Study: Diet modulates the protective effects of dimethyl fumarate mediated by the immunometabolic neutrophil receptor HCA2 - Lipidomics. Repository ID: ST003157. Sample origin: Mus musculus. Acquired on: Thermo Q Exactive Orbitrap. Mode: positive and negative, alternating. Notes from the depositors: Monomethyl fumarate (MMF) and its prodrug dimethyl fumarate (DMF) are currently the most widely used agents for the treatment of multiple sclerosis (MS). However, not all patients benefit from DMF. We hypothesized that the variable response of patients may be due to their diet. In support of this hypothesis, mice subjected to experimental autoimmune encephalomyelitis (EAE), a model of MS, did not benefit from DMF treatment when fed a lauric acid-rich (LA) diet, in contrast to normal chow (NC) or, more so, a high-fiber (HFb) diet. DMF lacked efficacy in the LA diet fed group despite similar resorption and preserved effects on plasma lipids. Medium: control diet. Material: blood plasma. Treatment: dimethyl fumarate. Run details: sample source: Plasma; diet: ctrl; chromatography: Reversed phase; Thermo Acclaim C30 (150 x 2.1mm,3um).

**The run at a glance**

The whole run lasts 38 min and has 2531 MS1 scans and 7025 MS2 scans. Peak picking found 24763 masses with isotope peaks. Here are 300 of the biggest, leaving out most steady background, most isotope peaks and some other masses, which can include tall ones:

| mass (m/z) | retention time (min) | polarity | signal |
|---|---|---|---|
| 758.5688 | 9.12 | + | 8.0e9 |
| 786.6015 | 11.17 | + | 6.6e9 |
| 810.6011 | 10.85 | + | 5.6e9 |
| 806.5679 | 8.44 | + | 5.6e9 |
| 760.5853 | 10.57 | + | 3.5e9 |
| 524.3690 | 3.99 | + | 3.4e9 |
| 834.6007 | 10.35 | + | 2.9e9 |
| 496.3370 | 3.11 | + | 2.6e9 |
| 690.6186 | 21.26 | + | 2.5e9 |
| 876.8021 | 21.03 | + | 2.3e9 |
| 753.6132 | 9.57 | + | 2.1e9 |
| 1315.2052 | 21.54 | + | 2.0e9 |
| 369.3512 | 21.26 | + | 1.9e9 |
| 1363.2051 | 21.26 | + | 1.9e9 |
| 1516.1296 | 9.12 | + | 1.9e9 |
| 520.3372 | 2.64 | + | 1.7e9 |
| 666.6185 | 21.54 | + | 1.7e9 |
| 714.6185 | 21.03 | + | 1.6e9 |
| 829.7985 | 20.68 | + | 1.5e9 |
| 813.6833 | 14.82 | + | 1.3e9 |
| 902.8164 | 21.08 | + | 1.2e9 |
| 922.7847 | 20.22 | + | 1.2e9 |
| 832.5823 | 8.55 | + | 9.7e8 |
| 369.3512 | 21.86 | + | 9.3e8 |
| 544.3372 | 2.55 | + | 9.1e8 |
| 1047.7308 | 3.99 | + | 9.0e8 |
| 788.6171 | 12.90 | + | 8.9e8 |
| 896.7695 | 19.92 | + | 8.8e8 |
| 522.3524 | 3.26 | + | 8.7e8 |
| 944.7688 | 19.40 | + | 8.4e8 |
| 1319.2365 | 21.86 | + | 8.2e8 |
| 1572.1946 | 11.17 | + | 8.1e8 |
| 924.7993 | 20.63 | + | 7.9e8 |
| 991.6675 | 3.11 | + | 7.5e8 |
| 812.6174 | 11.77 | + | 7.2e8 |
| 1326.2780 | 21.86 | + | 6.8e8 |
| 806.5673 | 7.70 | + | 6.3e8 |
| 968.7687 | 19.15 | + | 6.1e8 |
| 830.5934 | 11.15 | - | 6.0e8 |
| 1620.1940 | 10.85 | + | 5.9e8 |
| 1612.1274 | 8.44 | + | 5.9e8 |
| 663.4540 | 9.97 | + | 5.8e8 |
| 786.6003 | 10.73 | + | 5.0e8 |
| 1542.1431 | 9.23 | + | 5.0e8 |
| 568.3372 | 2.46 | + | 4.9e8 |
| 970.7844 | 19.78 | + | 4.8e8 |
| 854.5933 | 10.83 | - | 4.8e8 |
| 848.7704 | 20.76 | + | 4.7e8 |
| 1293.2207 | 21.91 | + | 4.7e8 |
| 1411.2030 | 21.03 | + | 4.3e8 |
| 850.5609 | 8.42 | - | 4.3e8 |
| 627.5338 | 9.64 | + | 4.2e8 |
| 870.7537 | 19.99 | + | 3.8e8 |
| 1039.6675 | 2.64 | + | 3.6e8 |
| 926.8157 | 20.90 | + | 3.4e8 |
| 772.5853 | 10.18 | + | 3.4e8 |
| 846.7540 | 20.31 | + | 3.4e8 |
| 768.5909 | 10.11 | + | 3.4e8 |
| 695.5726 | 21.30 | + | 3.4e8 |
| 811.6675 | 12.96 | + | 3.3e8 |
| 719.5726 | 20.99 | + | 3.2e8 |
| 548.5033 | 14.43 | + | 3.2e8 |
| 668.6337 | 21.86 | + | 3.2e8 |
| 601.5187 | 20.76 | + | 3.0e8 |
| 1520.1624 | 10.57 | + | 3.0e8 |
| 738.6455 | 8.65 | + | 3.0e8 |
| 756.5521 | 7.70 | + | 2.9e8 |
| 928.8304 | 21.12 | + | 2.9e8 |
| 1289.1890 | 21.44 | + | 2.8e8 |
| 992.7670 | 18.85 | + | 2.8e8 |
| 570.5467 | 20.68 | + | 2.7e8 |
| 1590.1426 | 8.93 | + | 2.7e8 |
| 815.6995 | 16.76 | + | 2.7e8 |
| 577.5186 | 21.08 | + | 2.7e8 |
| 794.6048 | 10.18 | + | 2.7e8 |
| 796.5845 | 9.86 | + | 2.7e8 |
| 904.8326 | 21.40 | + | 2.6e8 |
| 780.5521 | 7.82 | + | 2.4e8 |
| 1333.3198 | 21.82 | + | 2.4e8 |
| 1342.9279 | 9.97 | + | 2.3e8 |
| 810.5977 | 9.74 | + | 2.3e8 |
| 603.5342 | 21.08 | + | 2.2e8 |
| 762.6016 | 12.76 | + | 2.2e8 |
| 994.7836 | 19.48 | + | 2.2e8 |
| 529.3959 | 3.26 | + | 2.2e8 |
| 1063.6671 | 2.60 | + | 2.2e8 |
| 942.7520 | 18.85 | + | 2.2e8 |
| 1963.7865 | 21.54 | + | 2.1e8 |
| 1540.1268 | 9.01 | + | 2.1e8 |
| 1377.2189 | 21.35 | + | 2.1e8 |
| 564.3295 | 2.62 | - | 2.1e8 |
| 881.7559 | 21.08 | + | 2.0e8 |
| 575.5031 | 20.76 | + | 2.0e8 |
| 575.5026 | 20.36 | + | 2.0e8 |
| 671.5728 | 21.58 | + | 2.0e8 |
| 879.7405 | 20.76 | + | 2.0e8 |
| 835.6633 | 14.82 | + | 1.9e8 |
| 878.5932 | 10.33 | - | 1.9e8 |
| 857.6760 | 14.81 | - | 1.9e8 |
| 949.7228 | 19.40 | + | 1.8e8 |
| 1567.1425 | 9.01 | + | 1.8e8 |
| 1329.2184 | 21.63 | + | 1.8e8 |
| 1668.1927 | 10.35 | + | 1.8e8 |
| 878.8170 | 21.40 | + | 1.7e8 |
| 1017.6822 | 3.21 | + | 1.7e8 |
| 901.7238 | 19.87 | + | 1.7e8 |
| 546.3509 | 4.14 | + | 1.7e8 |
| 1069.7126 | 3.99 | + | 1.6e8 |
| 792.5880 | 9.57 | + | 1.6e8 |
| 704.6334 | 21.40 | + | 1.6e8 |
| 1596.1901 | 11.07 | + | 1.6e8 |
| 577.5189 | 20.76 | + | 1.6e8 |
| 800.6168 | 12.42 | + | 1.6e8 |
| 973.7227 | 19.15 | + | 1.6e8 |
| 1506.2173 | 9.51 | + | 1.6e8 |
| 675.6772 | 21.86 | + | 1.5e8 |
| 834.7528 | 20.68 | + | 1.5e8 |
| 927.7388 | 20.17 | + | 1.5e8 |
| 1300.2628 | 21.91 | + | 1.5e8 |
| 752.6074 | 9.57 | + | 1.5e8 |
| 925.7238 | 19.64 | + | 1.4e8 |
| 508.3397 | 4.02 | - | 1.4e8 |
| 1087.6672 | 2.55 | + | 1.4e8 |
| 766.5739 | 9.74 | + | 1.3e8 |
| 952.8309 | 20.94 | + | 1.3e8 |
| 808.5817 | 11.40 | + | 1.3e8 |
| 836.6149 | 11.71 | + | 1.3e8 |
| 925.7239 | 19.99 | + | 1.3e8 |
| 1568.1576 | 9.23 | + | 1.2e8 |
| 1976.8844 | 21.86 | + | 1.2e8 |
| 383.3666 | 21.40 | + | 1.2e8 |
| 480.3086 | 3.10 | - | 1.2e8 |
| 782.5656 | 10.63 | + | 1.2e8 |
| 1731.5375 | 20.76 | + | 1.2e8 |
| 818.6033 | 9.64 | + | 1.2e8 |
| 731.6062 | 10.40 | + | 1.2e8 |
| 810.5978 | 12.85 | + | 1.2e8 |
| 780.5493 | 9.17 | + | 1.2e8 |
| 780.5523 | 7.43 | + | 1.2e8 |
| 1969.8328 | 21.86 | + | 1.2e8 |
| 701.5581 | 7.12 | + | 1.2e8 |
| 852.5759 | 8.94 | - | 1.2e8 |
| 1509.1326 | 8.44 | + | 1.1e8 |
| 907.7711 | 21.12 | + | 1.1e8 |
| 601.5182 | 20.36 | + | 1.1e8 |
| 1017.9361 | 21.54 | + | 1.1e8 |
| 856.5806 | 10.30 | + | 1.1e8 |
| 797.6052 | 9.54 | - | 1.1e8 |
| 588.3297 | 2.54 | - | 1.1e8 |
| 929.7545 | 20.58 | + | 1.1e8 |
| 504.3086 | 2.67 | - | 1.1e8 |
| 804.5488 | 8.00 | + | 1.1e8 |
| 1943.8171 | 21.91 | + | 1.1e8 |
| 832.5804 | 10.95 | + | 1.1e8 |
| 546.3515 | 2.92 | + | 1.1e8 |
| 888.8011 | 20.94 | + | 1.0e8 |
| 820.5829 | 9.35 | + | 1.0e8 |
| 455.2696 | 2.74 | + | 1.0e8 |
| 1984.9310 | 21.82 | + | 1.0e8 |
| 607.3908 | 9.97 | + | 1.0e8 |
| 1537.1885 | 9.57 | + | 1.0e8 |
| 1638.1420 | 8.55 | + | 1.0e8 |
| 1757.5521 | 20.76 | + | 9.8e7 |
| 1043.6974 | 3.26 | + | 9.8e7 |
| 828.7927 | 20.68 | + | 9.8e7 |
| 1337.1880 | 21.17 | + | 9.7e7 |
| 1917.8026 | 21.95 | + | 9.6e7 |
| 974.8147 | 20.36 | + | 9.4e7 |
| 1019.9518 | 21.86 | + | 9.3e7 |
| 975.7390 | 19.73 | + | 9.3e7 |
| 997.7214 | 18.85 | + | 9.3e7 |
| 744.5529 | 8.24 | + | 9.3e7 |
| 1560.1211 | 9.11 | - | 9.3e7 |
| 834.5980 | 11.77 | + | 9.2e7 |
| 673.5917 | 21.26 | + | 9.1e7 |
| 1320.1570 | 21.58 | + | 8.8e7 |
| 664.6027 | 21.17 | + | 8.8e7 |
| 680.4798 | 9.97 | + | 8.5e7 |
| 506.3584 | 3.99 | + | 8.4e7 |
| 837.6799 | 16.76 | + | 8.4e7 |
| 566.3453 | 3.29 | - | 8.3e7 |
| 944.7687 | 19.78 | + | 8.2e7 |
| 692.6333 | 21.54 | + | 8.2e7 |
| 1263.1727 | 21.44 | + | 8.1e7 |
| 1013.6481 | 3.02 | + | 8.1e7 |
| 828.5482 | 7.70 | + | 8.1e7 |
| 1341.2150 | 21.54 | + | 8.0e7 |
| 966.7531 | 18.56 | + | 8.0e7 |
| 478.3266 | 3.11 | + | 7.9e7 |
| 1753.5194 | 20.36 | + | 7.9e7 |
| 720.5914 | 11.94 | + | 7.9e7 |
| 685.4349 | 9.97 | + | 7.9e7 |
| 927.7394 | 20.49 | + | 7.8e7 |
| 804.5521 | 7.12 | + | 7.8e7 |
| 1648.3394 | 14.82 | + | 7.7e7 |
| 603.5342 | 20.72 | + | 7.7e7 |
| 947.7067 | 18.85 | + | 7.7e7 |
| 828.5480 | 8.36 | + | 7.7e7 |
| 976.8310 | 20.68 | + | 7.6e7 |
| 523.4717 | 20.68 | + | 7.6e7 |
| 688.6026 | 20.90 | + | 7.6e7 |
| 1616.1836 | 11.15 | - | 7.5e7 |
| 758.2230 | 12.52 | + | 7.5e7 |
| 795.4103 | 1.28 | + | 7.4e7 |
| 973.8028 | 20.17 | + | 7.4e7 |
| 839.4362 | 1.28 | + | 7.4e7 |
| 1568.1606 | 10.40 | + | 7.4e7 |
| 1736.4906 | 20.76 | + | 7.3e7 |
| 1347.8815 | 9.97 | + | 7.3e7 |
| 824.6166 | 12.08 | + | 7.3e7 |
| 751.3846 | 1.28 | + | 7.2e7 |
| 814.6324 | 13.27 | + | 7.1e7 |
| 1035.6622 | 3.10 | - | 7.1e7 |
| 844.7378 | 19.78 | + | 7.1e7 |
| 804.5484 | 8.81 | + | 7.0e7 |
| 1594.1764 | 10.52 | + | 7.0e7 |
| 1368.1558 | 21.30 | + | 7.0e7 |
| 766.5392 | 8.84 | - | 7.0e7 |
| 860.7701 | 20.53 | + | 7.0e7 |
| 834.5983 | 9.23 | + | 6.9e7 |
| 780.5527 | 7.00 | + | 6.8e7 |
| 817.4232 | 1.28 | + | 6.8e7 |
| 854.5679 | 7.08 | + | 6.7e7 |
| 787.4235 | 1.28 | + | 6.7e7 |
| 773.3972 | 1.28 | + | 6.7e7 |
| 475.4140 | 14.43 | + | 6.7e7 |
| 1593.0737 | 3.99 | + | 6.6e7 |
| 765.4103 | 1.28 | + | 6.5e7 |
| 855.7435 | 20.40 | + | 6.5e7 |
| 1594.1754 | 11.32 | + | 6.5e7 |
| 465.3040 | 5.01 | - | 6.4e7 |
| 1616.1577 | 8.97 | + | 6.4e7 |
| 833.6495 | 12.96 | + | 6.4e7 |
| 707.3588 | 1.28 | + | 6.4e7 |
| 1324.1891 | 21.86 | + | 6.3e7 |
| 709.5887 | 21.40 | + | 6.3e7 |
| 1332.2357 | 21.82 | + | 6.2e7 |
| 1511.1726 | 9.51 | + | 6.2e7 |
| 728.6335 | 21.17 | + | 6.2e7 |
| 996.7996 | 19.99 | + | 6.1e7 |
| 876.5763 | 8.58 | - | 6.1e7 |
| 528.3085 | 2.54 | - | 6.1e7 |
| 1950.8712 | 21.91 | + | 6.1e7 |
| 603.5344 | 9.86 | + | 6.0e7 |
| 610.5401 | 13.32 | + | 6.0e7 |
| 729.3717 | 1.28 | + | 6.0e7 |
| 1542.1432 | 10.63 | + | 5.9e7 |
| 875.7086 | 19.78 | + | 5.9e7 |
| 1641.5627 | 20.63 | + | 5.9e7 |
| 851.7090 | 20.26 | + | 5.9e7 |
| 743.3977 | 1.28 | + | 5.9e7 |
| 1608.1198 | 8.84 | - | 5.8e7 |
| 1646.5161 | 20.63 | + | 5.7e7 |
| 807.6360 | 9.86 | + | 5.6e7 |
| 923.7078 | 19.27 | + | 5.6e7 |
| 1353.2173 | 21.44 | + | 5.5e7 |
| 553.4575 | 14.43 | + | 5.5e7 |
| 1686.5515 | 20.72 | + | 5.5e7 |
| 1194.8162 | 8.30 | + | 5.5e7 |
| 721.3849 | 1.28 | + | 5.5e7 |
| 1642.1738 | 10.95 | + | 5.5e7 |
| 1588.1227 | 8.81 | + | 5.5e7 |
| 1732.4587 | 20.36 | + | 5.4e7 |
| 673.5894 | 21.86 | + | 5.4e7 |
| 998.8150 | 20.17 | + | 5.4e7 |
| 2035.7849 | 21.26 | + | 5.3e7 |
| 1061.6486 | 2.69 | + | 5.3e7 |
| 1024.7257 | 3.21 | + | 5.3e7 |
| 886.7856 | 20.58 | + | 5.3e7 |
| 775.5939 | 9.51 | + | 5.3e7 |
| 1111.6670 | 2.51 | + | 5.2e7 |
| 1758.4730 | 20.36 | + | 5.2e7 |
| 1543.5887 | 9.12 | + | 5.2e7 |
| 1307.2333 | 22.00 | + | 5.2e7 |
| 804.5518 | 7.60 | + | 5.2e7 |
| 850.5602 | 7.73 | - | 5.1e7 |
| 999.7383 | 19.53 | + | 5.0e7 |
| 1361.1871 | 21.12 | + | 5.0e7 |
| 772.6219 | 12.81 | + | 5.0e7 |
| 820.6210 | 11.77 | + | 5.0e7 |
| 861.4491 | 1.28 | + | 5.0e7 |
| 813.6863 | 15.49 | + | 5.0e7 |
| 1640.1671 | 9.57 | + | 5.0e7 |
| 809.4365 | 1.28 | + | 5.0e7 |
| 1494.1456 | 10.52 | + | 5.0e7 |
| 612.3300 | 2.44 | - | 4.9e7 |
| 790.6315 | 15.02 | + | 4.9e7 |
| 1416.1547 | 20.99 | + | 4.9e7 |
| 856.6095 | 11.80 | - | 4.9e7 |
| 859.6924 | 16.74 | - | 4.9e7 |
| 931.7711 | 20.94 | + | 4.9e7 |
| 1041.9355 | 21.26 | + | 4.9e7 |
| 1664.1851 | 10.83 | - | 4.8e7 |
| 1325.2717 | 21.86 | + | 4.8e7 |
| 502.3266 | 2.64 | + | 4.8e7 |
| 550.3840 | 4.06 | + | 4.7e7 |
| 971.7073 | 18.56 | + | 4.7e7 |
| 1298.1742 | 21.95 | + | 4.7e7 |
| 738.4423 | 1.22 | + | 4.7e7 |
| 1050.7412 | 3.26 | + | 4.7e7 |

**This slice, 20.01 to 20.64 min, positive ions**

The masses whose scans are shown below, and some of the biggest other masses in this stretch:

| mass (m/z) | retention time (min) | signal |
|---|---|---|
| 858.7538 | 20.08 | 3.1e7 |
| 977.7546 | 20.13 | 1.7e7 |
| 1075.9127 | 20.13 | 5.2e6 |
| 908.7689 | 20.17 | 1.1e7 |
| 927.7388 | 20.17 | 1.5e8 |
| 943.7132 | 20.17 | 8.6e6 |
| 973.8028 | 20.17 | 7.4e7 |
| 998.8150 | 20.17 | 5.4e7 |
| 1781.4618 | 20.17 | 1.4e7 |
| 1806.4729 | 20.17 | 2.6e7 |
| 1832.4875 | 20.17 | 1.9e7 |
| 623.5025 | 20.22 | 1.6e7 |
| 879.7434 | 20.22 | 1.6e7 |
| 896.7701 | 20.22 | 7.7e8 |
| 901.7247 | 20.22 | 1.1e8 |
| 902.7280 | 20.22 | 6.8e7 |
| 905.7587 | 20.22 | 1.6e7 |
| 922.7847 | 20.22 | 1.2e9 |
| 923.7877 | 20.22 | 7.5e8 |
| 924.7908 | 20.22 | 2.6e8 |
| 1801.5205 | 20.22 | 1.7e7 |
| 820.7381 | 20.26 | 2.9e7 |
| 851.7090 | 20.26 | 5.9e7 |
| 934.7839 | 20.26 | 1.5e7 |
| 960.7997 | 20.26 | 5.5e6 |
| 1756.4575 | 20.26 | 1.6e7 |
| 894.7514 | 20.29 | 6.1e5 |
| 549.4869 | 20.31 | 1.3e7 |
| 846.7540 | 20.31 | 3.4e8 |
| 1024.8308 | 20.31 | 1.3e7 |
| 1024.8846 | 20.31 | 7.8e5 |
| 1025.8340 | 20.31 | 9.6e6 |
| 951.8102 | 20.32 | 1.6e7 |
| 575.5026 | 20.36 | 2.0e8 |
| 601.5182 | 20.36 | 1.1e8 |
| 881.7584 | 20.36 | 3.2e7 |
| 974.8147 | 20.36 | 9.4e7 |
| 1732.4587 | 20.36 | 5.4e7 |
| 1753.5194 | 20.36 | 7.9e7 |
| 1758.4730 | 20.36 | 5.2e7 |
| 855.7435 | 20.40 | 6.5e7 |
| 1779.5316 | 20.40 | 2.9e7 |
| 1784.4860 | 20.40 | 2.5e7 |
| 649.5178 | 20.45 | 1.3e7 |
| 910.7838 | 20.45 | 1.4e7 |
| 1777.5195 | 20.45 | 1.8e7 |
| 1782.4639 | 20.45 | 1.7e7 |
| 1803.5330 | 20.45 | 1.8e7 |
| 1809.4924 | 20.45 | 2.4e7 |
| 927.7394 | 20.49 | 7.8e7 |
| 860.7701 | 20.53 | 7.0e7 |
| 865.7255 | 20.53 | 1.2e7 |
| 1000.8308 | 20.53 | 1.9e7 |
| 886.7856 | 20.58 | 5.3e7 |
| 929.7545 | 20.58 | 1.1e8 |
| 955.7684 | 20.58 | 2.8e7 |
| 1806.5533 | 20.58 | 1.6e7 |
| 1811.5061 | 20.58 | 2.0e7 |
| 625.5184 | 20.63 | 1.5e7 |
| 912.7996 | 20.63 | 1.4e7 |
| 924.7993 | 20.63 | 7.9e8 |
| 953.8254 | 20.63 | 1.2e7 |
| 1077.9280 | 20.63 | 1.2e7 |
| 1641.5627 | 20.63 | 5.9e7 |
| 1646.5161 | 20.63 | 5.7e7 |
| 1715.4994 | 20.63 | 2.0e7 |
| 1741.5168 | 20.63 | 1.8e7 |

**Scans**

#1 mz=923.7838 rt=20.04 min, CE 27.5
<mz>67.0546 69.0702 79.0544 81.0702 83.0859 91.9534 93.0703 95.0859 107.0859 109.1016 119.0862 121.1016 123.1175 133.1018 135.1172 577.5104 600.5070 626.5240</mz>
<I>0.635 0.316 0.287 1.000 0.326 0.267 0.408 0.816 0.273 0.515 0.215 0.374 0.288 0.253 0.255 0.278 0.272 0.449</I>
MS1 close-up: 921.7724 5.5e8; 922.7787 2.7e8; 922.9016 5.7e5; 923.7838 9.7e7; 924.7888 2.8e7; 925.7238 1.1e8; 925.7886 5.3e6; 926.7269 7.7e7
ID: Best ion formula, uncertain: C58H103N2O6+. This ion alone may not settle the call. Estimated probability 0.65.
Annotated peaks: 67.0546 C5H7+; 69.0702 C5H9+; 79.0544 C6H7+; 81.0702 C6H9+; 83.0859 C6H11+; 93.0703 C7H9+; 95.0859 C7H11+; 107.0859 C8H11+; 109.1016 C8H13+; 119.0862 C9H11+; 121.1016 C9H13+; 123.1175 C9H15+; 133.1018 C10H13+; 135.1172 C10H15+; 577.5104 C39H65N2O+

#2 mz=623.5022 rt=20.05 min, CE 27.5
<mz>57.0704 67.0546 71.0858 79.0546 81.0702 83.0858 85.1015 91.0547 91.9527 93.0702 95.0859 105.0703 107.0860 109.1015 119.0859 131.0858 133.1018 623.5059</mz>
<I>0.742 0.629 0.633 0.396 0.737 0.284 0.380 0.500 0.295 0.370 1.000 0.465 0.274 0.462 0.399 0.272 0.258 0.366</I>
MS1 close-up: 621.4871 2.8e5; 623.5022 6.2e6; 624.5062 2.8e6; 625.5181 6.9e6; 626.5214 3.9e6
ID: Best ion formula, uncertain: C41H67O4+.
Annotated peaks: 57.0704 C4H9+; 67.0546 C5H7+; 71.0858 C5H11+; 79.0546 C6H7+; 81.0702 C6H9+; 83.0858 C6H11+; 85.1015 C6H13+; 91.0547 C7H7+; 93.0702 C7H9+; 95.0859 C7H11+; 105.0703 C8H9+; 107.0860 C8H11+; 109.1015 C8H13+; 119.0859 C9H11+; 131.0858 C10H11+; 133.1018 C10H13+; 623.5059 precursor

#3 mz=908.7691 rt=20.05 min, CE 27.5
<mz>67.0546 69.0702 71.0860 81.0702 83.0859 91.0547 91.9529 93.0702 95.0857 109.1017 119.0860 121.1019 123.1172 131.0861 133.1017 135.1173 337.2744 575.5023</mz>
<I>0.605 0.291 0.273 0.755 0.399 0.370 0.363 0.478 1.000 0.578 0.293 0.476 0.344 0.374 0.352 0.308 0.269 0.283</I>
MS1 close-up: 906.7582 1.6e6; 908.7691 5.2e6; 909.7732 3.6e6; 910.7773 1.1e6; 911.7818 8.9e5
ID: Best ion formula, uncertain: C58H102NO6+.
Annotated peaks: 67.0546 C5H7+; 69.0702 C5H9+; 71.0860 C5H11+; 81.0702 C6H9+; 83.0859 C6H11+; 91.0547 C7H7+; 93.0702 C7H9+; 95.0857 C7H11+; 109.1017 C8H13+; 119.0860 C9H11+; 121.1019 C9H13+; 123.1172 C9H15+; 131.0861 C10H11+; 133.1017 C10H13+; 135.1173 C10H15+; 337.2744 C21H37O3+; 575.5023 C37H67O4+

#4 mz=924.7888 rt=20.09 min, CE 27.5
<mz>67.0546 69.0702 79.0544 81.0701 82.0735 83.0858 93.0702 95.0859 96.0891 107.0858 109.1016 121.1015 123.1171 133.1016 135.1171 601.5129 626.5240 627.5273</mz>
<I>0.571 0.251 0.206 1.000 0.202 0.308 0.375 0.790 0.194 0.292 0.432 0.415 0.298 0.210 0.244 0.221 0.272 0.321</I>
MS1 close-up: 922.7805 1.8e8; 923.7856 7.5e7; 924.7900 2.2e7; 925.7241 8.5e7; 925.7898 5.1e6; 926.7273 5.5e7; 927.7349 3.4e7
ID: Ion formula C59H104NO6+; adduct and structure open. Estimated probability 0.91. Class: Glycerolipids. The selected precursor is its M+2 isotope peak.

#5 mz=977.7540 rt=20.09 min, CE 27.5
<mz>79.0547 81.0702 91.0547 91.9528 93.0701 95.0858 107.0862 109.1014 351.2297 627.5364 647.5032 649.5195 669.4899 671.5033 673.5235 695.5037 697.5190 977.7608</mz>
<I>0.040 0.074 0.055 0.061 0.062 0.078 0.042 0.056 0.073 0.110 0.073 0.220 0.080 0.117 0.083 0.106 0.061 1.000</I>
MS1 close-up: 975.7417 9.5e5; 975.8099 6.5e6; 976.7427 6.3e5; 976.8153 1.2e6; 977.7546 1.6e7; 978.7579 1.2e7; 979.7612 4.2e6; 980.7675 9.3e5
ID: Best ion formula, uncertain: C63H102NaO6+.
Annotated peaks: 79.0547 C6H7+; 81.0702 C6H9+; 91.0547 C7H7+; 93.0701 C7H9+; 95.0858 C7H11+; 107.0862 C8H11+; 109.1014 C8H13+; 351.2297 C22H32NaO2+; 977.7608 precursor

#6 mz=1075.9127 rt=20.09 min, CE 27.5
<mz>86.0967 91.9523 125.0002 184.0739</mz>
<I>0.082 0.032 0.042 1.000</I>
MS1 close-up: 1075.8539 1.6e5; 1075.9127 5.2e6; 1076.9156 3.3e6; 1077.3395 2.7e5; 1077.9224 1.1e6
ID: Tentatively CCCCCC=CCC=CCCCCCCCCCCCC(=O)NC(COP(=O)([O-])OCC[N+](C)(C)C)C(C=CCCCCCCCCCCCCC)OC(=O)CCCCCCCCCC=CCCCCCCCC or a related isomer (C65H123N2O7P, [M+H]+). Estimated probability 0.51.
Annotated peaks: 86.0967 C5H12N+; 125.0002 C2H6O4P+; 184.0739 C5H15NO4P+

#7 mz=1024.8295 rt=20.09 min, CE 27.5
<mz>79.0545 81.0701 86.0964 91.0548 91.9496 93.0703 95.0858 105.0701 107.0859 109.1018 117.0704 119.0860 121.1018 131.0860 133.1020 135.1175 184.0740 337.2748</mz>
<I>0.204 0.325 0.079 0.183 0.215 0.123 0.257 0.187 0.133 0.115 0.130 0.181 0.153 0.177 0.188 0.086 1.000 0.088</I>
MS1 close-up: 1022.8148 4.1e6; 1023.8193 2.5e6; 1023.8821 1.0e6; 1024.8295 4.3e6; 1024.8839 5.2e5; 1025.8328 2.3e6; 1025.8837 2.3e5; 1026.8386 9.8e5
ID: Small ions: 135.1175 C10H15+, 133.1020 C10H13+, 131.0860 C10H11+, 121.1018 C9H13+, 119.0860 C9H11+, 117.0704 C9H9+, 109.1018 C8H13+, 107.0859 C8H11+, 105.0701 C8H9+, 95.0858 C7H11+, 93.0703 C7H9+, 91.0548 C7H7+, 86.0964 C5H12N+, 81.0701 C6H9+, 79.0545 C6H7+. Possible markers: 91.0548 (benzyl or tropylium).

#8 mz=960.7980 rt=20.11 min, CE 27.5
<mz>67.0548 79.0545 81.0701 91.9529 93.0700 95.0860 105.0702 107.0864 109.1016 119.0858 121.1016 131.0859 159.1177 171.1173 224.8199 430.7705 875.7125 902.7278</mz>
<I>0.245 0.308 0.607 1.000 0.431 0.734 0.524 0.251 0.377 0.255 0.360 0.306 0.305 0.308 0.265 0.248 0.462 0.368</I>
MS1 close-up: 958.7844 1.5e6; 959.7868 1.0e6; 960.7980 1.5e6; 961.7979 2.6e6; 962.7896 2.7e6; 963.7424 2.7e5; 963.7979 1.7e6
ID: Small ions: 171.1173 C13H15+, 159.1177 C12H15+, 131.0859 C10H11+, 121.1016 C9H13+, 119.0858 C9H11+, 109.1016 C8H13+, 107.0864 C8H11+, 105.0702 C8H9+, 95.0860 C7H11+, 93.0700 C7H9+, 81.0701 C6H9+, 79.0545 C6H7+, 67.0548 C5H7+.

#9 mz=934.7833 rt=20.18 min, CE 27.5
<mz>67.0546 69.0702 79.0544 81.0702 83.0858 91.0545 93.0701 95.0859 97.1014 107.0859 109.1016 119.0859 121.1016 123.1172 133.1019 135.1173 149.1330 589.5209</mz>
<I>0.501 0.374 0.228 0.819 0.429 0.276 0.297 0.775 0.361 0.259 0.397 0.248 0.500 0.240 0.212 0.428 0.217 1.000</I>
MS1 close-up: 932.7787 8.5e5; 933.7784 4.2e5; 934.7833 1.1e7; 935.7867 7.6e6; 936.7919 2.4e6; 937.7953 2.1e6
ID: Likely formula C60H100O6 ([M+NH4]+, ion C60H104NO6+). Estimated probability 0.97. Class: Glycerolipids.
Annotated peaks: 67.0546 C5H7+; 69.0702 C5H9+; 79.0544 C6H7+; 81.0702 C6H9+; 83.0858 C6H11+; 91.0545 C7H7+; 93.0701 C7H9+; 95.0859 C7H11+; 97.1014 C7H13+; 107.0859 C8H11+; 109.1016 C8H13+; 119.0859 C9H11+; 121.1016 C9H13+; 123.1172 C9H15+; 133.1019 C10H13+; 135.1173 C10H15+; 149.1330 C11H17+; 589.5209 C38H69O4+

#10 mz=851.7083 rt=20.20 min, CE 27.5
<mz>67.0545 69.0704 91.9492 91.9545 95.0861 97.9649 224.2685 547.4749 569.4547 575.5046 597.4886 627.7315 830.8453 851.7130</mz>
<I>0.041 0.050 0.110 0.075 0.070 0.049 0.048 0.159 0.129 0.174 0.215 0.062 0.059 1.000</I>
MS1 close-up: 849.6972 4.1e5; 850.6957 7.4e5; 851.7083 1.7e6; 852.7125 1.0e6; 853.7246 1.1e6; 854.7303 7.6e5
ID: Likely formula C53H96O6 ([M+Na]+, ion C53H96NaO6+). Estimated probability 0.91. Class: Glycerolipids.
Annotated peaks: 67.0545 C5H7+; 69.0704 C5H9+; 95.0861 C7H11+; 851.7130 precursor

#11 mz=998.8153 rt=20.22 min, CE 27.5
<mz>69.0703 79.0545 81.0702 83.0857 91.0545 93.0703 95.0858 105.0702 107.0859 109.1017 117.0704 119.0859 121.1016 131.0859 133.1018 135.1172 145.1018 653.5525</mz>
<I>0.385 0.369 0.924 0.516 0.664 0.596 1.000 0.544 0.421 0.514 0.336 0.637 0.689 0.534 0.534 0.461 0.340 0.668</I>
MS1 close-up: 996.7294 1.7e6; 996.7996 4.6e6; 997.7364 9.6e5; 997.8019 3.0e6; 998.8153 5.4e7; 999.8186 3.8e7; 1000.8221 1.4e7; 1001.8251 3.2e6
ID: Lipid: TG 62:11 (C65H104O6, [M+NH4]+).
Annotated peaks: 69.0703 C5H9+; 79.0545 C6H7+; 81.0702 C6H9+; 83.0857 C6H11+; 91.0545 C7H7+; 93.0703 C7H9+; 95.0858 C7H11+; 105.0702 C8H9+; 107.0859 C8H11+; 109.1017 C8H13+; 117.0704 C9H9+; 119.0859 C9H11+; 121.1016 C9H13+; 131.0859 C10H11+; 133.1018 C10H13+; 135.1172 C10H15+; 145.1018 C11H13+; 653.5525 C43H73O4+

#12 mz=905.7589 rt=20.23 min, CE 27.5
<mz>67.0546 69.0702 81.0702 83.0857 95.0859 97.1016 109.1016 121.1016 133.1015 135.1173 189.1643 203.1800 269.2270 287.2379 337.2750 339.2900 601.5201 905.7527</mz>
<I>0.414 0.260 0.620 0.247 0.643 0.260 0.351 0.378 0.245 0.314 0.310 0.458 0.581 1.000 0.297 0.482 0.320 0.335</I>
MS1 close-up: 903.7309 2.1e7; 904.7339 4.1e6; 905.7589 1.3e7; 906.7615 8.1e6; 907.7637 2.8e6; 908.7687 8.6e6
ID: Likely formula C59H100O6 ([M+H]+, ion C59H101O6+). Estimated probability 0.92.
Annotated peaks: 67.0546 C5H7+; 69.0702 C5H9+; 81.0702 C6H9+; 83.0857 C6H11+; 95.0859 C7H11+; 97.1016 C7H13+; 109.1016 C8H13+; 121.1016 C9H13+; 133.1015 C10H13+; 135.1173 C10H15+; 189.1643 C14H21+; 203.1800 C15H23+; 269.2270 C20H29+; 287.2379 C20H31O+; 337.2750 C21H37O3+; 339.2900 C21H39O3+; 601.5201 C39H69O4+; 905.7527 precursor

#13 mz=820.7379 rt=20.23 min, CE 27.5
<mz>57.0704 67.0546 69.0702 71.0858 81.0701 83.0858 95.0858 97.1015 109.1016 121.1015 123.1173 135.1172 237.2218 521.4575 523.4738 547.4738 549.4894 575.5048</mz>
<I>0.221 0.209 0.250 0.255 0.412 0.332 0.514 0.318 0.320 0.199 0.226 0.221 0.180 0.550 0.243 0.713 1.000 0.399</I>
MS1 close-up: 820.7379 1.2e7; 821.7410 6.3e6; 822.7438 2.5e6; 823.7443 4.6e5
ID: Lipid: TG 48:2 (C51H94O6, [M+NH4]+).
Annotated peaks: 57.0704 C4H9+; 67.0546 C5H7+; 69.0702 C5H9+; 71.0858 C5H11+; 81.0701 C6H9+; 83.0858 C6H11+; 95.0858 C7H11+; 97.1015 C7H13+; 109.1016 C8H13+; 121.1015 C9H13+; 123.1173 C9H15+; 135.1172 C10H15+; 237.2218 C16H29O+; 521.4575 C33H61O4+; 523.4738 C33H63O4+; 547.4738 C35H63O4+; 549.4894 C35H65O4+; 575.5048 C37H67O4+

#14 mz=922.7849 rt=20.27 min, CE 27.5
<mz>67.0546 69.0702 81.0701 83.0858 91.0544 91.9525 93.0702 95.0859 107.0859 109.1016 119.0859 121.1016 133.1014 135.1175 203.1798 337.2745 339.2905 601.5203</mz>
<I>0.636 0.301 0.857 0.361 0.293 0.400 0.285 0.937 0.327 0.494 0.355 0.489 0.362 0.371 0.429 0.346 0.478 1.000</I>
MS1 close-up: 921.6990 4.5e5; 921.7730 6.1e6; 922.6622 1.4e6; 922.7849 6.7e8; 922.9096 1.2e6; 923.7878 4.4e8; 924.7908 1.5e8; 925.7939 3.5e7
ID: Lipid: TG 56:7 (C59H100O6, [M+NH4]+).
Annotated peaks: 67.0546 C5H7+; 69.0702 C5H9+; 81.0701 C6H9+; 83.0858 C6H11+; 91.0544 C7H7+; 93.0702 C7H9+; 95.0859 C7H11+; 107.0859 C8H11+; 109.1016 C8H13+; 119.0859 C9H11+; 121.1016 C9H13+; 133.1014 C10H13+; 135.1175 C10H15+; 203.1798 C15H23+; 337.2745 C21H37O3+; 339.2905 C21H39O3+; 601.5203 C39H69O4+

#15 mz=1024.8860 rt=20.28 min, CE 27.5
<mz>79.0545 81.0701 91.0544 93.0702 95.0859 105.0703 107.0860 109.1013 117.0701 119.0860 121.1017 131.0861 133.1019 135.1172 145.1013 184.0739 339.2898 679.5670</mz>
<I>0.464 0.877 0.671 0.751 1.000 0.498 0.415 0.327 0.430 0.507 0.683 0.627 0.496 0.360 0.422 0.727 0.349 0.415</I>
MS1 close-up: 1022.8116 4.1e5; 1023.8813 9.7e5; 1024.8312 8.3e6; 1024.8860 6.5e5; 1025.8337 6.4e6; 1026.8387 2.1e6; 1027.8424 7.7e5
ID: Best ion formula, uncertain: C61H120N2O7P+. The selected precursor is its M+1 isotope peak. Estimated probability 0.68. The spectrum may be mixed.

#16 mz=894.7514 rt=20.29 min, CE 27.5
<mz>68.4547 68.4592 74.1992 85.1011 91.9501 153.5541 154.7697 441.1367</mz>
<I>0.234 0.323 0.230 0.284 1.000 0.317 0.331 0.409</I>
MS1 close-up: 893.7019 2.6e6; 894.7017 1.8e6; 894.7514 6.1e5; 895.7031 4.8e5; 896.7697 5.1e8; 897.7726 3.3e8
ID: Ion formula C57H100NO6+; adduct and structure open. This scan alone may not settle the call. Much of the strong signal is not assigned to this ion. The spectrum may be mixed.

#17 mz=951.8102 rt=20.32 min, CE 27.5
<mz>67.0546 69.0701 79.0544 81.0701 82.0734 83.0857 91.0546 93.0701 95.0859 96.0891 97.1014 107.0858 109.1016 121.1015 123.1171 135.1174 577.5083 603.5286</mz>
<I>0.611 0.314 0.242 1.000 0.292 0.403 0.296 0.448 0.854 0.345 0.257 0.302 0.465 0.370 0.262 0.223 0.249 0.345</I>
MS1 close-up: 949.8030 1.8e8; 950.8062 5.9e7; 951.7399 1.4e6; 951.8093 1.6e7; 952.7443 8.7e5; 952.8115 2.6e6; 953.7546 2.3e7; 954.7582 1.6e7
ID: Ion formula C60H107N2O6+; adduct and structure open. This ion alone may not settle the call. Estimated probability 0.91.
Annotated peaks: 67.0546 C5H7+; 69.0701 C5H9+; 79.0544 C6H7+; 81.0701 C6H9+; 83.0857 C6H11+; 91.0546 C7H7+; 93.0701 C7H9+; 95.0859 C7H11+; 97.1014 C7H13+; 107.0858 C8H11+; 109.1016 C8H13+; 121.1015 C9H13+; 123.1171 C9H15+; 135.1174 C10H15+

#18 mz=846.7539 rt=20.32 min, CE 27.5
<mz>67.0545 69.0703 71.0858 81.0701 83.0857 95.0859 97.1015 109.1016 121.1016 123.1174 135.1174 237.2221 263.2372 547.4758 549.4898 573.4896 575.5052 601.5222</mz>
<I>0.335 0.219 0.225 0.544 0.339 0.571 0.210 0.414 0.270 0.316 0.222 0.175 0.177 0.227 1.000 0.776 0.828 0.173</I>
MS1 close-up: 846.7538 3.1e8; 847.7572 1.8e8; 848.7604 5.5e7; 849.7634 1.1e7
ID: Level 3: TG 50:3 | C53H96O6 | [M+NH4]+. Sum composition; the individual chains are not resolved.
Annotated peaks: 67.0545 C5H7+; 69.0703 C5H9+; 71.0858 C5H11+; 81.0701 C6H9+; 83.0857 C6H11+; 95.0859 C7H11+; 97.1015 C7H13+; 109.1016 C8H13+; 121.1016 C9H13+; 123.1174 C9H15+; 135.1174 C10H15+; 237.2221 C16H29O+; 263.2372 C18H31O+; 547.4758 C35H63O4+; 549.4898 C35H65O4+; 573.4896 C37H65O4+; 575.5052 C37H67O4+; 601.5222 C39H69O4+

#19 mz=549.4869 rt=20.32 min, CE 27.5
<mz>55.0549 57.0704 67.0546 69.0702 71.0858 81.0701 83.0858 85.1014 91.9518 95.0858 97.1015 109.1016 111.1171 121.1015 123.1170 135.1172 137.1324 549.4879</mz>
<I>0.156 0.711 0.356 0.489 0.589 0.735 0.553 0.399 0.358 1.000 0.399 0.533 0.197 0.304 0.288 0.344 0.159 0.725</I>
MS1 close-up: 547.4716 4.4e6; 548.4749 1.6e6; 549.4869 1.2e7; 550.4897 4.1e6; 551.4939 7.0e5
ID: Ion formula C35H65O4+; adduct and structure open. Estimated probability 1.00.
Annotated peaks: 55.0549 C4H7+; 57.0704 C4H9+; 67.0546 C5H7+; 69.0702 C5H9+; 71.0858 C5H11+; 81.0701 C6H9+; 83.0858 C6H11+; 85.1014 C6H13+; 95.0858 C7H11+; 97.1015 C7H13+; 109.1016 C8H13+; 111.1171 C8H15+; 121.1015 C9H13+; 123.1170 C9H15+; 135.1172 C10H15+; 137.1324 C10H17+; 549.4879 precursor

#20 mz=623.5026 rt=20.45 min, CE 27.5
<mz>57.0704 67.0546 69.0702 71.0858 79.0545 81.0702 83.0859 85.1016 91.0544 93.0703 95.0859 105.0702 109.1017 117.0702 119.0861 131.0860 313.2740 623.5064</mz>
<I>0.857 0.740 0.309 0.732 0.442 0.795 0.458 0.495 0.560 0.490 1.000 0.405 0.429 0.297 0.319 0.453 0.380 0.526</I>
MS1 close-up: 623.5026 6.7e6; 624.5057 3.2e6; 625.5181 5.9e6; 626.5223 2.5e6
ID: Best ion formula, uncertain: C41H67O4+.
Annotated peaks: 57.0704 C4H9+; 67.0546 C5H7+; 69.0702 C5H9+; 71.0858 C5H11+; 79.0545 C6H7+; 81.0702 C6H9+; 83.0859 C6H11+; 85.1016 C6H13+; 91.0544 C7H7+; 93.0703 C7H9+; 95.0859 C7H11+; 105.0702 C8H9+; 109.1017 C8H13+; 117.0702 C9H9+; 119.0861 C9H11+; 131.0860 C10H11+; 313.2740 C19H37O3+; 623.5064 precursor

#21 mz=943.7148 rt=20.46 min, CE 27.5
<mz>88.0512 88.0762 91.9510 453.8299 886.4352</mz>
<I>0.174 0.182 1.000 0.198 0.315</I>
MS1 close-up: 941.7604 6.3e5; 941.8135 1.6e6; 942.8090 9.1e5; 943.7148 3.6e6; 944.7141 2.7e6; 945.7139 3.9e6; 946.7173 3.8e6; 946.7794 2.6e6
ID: Comes out with scan 14, and together they fit one molecule, C59H100O6, as [M+NH4]+ there and [M+K]+ here. The ion is then C59H100KO6+.

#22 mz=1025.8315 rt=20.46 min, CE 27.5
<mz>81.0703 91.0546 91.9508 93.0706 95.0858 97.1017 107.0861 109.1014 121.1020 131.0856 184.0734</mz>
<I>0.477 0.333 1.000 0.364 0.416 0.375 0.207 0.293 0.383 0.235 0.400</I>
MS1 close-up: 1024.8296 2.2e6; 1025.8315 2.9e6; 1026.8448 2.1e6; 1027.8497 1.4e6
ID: Small ions: 131.0856 C10H11+, 121.1020 C9H13+, 109.1014 C8H13+, 107.0861 C8H11+, 97.1017 C7H13+, 95.0858 C7H11+, 93.0706 C7H9+, 91.0546 C7H7+, 81.0703 C6H9+. Possible markers: 91.0546 (benzyl or tropylium).

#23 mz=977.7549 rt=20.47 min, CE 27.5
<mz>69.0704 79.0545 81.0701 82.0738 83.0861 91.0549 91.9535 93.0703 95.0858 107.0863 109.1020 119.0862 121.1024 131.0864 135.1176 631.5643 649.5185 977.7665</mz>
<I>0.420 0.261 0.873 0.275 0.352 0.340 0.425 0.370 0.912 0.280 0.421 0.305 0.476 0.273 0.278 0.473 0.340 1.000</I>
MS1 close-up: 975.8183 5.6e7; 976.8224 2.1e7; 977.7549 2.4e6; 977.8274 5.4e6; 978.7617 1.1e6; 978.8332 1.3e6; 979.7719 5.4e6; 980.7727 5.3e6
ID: Best ion formula, uncertain: C63H102NaO6+.
Annotated peaks: 69.0704 C5H9+; 79.0545 C6H7+; 81.0701 C6H9+; 83.0861 C6H11+; 91.0549 C7H7+; 93.0703 C7H9+; 95.0858 C7H11+; 107.0863 C8H11+; 109.1020 C8H13+; 119.0862 C9H11+; 121.1024 C9H13+; 131.0864 C10H11+; 135.1176 C10H15+; 977.7665 precursor

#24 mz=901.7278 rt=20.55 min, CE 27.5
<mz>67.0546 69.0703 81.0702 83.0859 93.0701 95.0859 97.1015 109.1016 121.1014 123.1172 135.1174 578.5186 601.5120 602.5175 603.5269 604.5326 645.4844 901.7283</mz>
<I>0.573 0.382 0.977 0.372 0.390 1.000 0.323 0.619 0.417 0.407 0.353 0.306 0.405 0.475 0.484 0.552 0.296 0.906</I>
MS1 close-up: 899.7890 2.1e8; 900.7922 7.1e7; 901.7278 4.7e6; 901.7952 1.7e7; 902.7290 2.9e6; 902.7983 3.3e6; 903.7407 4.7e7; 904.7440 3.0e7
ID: Best ion formula, uncertain: C57H98NaO6+.
Annotated peaks: 67.0546 C5H7+; 69.0703 C5H9+; 81.0702 C6H9+; 83.0859 C6H11+; 93.0701 C7H9+; 95.0859 C7H11+; 97.1015 C7H13+; 109.1016 C8H13+; 121.1014 C9H13+; 123.1172 C9H15+; 135.1174 C10H15+; 645.4844 C41H66NaO4+; 901.7283 precursor

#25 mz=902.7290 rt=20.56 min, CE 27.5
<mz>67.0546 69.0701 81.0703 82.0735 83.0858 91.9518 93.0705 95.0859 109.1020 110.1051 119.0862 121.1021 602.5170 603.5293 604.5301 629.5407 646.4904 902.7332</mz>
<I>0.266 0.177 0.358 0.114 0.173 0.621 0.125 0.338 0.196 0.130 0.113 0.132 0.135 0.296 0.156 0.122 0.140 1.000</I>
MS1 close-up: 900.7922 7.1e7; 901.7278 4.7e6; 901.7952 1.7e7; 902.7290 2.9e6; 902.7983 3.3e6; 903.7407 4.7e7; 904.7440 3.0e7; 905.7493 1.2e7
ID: Small ions: 121.1021 C9H13+, 119.0862 C9H11+, 109.1020 C8H13+, 95.0859 C7H11+, 93.0705 C7H9+, 83.0858 C6H11+, 81.0703 C6H9+, 69.0701 C5H9+, 67.0546 C5H7+. The spectrum may be mixed.

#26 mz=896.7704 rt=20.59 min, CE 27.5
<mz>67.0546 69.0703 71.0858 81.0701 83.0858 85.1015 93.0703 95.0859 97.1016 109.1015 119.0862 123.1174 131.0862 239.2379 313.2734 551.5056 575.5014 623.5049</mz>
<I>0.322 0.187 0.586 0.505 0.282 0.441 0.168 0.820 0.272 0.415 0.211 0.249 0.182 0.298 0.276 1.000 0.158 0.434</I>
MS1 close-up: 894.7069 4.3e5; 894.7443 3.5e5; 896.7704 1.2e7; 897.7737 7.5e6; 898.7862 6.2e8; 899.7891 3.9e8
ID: Comes out with scan 24, and together they fit one molecule, C57H98O6, as [M+Na]+ there and [M+NH4]+ here. [M+NH4]+ of TG 54:6, C57H98O6 (rule-based lipid annotation).
Annotated peaks: 67.0546 C5H7+; 69.0703 C5H9+; 71.0858 C5H11+; 81.0701 C6H9+; 83.0858 C6H11+; 85.1015 C6H13+; 93.0703 C7H9+; 95.0859 C7H11+; 97.1016 C7H13+; 109.1015 C8H13+; 119.0862 C9H11+; 123.1174 C9H15+; 131.0862 C10H11+; 239.2379 C16H31O+; 313.2734 C19H37O3+; 551.5056 C35H67O4+; 575.5014 C37H67O4+; 623.5049 C41H67O4+

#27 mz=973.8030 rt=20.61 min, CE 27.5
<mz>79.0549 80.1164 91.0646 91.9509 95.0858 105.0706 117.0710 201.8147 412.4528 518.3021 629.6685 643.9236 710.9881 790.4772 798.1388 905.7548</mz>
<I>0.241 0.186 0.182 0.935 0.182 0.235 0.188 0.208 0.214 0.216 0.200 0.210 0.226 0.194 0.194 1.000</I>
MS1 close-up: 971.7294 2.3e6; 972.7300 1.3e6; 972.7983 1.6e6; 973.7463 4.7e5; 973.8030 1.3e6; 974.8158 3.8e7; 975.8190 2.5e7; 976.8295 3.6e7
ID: Best ion formula, uncertain: C63H106NO6+. The selected precursor is its M+1 isotope peak.

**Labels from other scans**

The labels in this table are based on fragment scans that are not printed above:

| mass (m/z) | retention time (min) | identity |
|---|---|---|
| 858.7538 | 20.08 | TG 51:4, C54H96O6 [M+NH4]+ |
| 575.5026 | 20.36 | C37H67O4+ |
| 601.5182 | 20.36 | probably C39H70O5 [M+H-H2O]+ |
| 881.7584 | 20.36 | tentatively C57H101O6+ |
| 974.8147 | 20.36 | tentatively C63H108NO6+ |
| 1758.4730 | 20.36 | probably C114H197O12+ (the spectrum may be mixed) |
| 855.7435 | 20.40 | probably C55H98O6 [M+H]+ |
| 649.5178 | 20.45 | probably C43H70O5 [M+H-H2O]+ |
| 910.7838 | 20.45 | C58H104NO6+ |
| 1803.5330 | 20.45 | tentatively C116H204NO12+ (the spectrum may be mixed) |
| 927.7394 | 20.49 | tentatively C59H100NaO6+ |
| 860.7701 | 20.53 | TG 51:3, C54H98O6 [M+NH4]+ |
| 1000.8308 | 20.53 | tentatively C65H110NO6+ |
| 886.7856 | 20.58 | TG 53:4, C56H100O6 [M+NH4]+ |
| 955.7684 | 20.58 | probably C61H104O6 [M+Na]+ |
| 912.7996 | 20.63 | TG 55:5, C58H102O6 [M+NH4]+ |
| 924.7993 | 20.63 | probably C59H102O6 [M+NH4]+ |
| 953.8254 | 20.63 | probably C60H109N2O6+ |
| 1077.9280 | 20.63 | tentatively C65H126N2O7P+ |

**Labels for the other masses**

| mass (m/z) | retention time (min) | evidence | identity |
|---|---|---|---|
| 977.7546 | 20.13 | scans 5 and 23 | tentatively C63H102NaO6+ |
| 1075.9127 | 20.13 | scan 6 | tentatively CCCCCC=CCC=CCCCCCCCCCCCC(=O)NC(COP(=O)([O-])OCC[N+](C)(C)C)C(C=CCCCCCCCCCCCCC)OC(=O)CCCCCCCCCC=CCCCCCCCC or an isomer, C65H123N2O7P [M+H]+ |
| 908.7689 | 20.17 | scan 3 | tentatively C58H102NO6+ |
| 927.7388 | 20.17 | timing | probably [M+Na]+ of the molecule that gives 922.7847 (TG 56:7) |
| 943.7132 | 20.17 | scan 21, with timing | probably [M+K]+ of the molecule that gives 922.7847 (TG 56:7) |
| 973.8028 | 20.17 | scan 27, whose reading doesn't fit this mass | unlabelled |
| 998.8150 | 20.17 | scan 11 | TG 62:11, C65H104O6 [M+NH4]+ |
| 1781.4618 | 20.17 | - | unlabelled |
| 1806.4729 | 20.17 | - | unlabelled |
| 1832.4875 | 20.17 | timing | probably [2M+Na]+ of the molecule that gives 922.7847 (TG 56:7) |
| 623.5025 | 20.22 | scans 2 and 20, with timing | C41H67O4+, probably an in-source fragment of the molecule that gives 896.7701 (TG 54:6) |
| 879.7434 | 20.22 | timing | probably [M+H]+ of the molecule that gives 896.7701 (TG 54:6) |
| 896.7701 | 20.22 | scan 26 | TG 54:6, C57H98O6 [M+NH4]+ |
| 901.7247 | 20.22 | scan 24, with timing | probably [M+Na]+ of the molecule that gives 896.7701 (TG 54:6) |
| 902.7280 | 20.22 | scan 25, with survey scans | probably an isotope peak of 901.7247 |
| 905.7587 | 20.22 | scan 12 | probably C59H100O6 [M+H]+ |
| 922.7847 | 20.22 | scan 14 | TG 56:7, C59H100O6 [M+NH4]+ |
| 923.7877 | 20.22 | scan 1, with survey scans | probably an isotope peak of 922.7847, and not the ion that its scan alone suggests |
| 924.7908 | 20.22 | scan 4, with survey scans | probably an isotope peak of 922.7847 |
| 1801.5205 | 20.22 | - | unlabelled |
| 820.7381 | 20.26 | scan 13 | TG 48:2, C51H94O6 [M+NH4]+ |
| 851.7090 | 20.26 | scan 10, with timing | probably [M+Na]+ of the molecule that gives 846.7540 (TG 50:3) |
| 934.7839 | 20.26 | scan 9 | probably C60H100O6 [M+NH4]+ |
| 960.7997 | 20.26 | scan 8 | unlabelled |
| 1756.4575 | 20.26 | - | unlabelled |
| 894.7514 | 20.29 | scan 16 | probably C57H100NO6+ (the spectrum may be mixed) |
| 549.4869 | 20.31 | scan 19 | C35H65O4+ |
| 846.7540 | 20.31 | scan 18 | TG 50:3, C53H96O6 [M+NH4]+ |
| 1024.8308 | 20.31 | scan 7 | unlabelled |
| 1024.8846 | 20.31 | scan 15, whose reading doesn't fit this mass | unlabelled |
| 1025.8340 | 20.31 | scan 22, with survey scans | probably an isotope peak of 1024.8308 |
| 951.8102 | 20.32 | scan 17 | probably C60H107N2O6+ |
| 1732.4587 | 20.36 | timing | probably [2M+Na]+ of the molecule that gives 855.7435 (C55H98O6) |
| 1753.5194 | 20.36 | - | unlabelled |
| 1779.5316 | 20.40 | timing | probably [2M+NH4]+ of the molecule that gives 881.7584 (tentatively C57H100O6) |
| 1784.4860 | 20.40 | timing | probably [2M+Na]+ of the molecule that gives 881.7584 (tentatively C57H100O6) |
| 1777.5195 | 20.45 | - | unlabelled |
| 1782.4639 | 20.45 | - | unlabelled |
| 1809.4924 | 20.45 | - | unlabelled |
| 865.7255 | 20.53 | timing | probably [M+Na]+ of the molecule that gives 860.7701 (TG 51:3) |
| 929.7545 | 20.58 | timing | probably [M+Na]+ of the molecule that gives 924.7993 (C59H102O6) |
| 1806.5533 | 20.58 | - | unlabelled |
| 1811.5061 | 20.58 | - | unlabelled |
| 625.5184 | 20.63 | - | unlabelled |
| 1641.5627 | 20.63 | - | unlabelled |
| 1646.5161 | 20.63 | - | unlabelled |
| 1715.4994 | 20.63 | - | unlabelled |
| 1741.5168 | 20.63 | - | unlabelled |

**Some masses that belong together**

- At 20.22 min, 4 masses probably come from one molecule, TG 56:7 (C59H100O6): 922.7847 [M+NH4]+, 927.7388 [M+Na]+, 943.7132 [M+K]+ and 1832.4875 [2M+Na]+.
- At 20.22 min, 4 masses probably come from one molecule, TG 54:6 (C57H98O6): 896.7701 [M+NH4]+, 879.7434 [M+H]+, 901.7247 [M+Na]+ and 623.5025 fragment.
- At 20.31 min, 2 masses probably come from one molecule, TG 50:3 (C53H96O6): 846.7540 [M+NH4]+ and 851.7090 [M+Na]+.
- At 20.36 min, 3 masses probably come from one molecule, C57H100O6: 881.7584 [M+H]+, 1784.4860 [2M+Na]+ and 1779.5316 [2M+NH4]+.
- At 20.40 min, 2 masses probably come from one molecule, C55H98O6: 855.7435 [M+H]+ and 1732.4587 [2M+Na]+.
- At 20.53 min, 2 masses probably come from one molecule, TG 51:3 (C54H98O6): 860.7701 [M+NH4]+ and 865.7255 [M+Na]+.
- At 20.63 min, 2 masses probably come from one molecule, C59H102O6: 924.7993 [M+NH4]+ and 929.7545 [M+Na]+.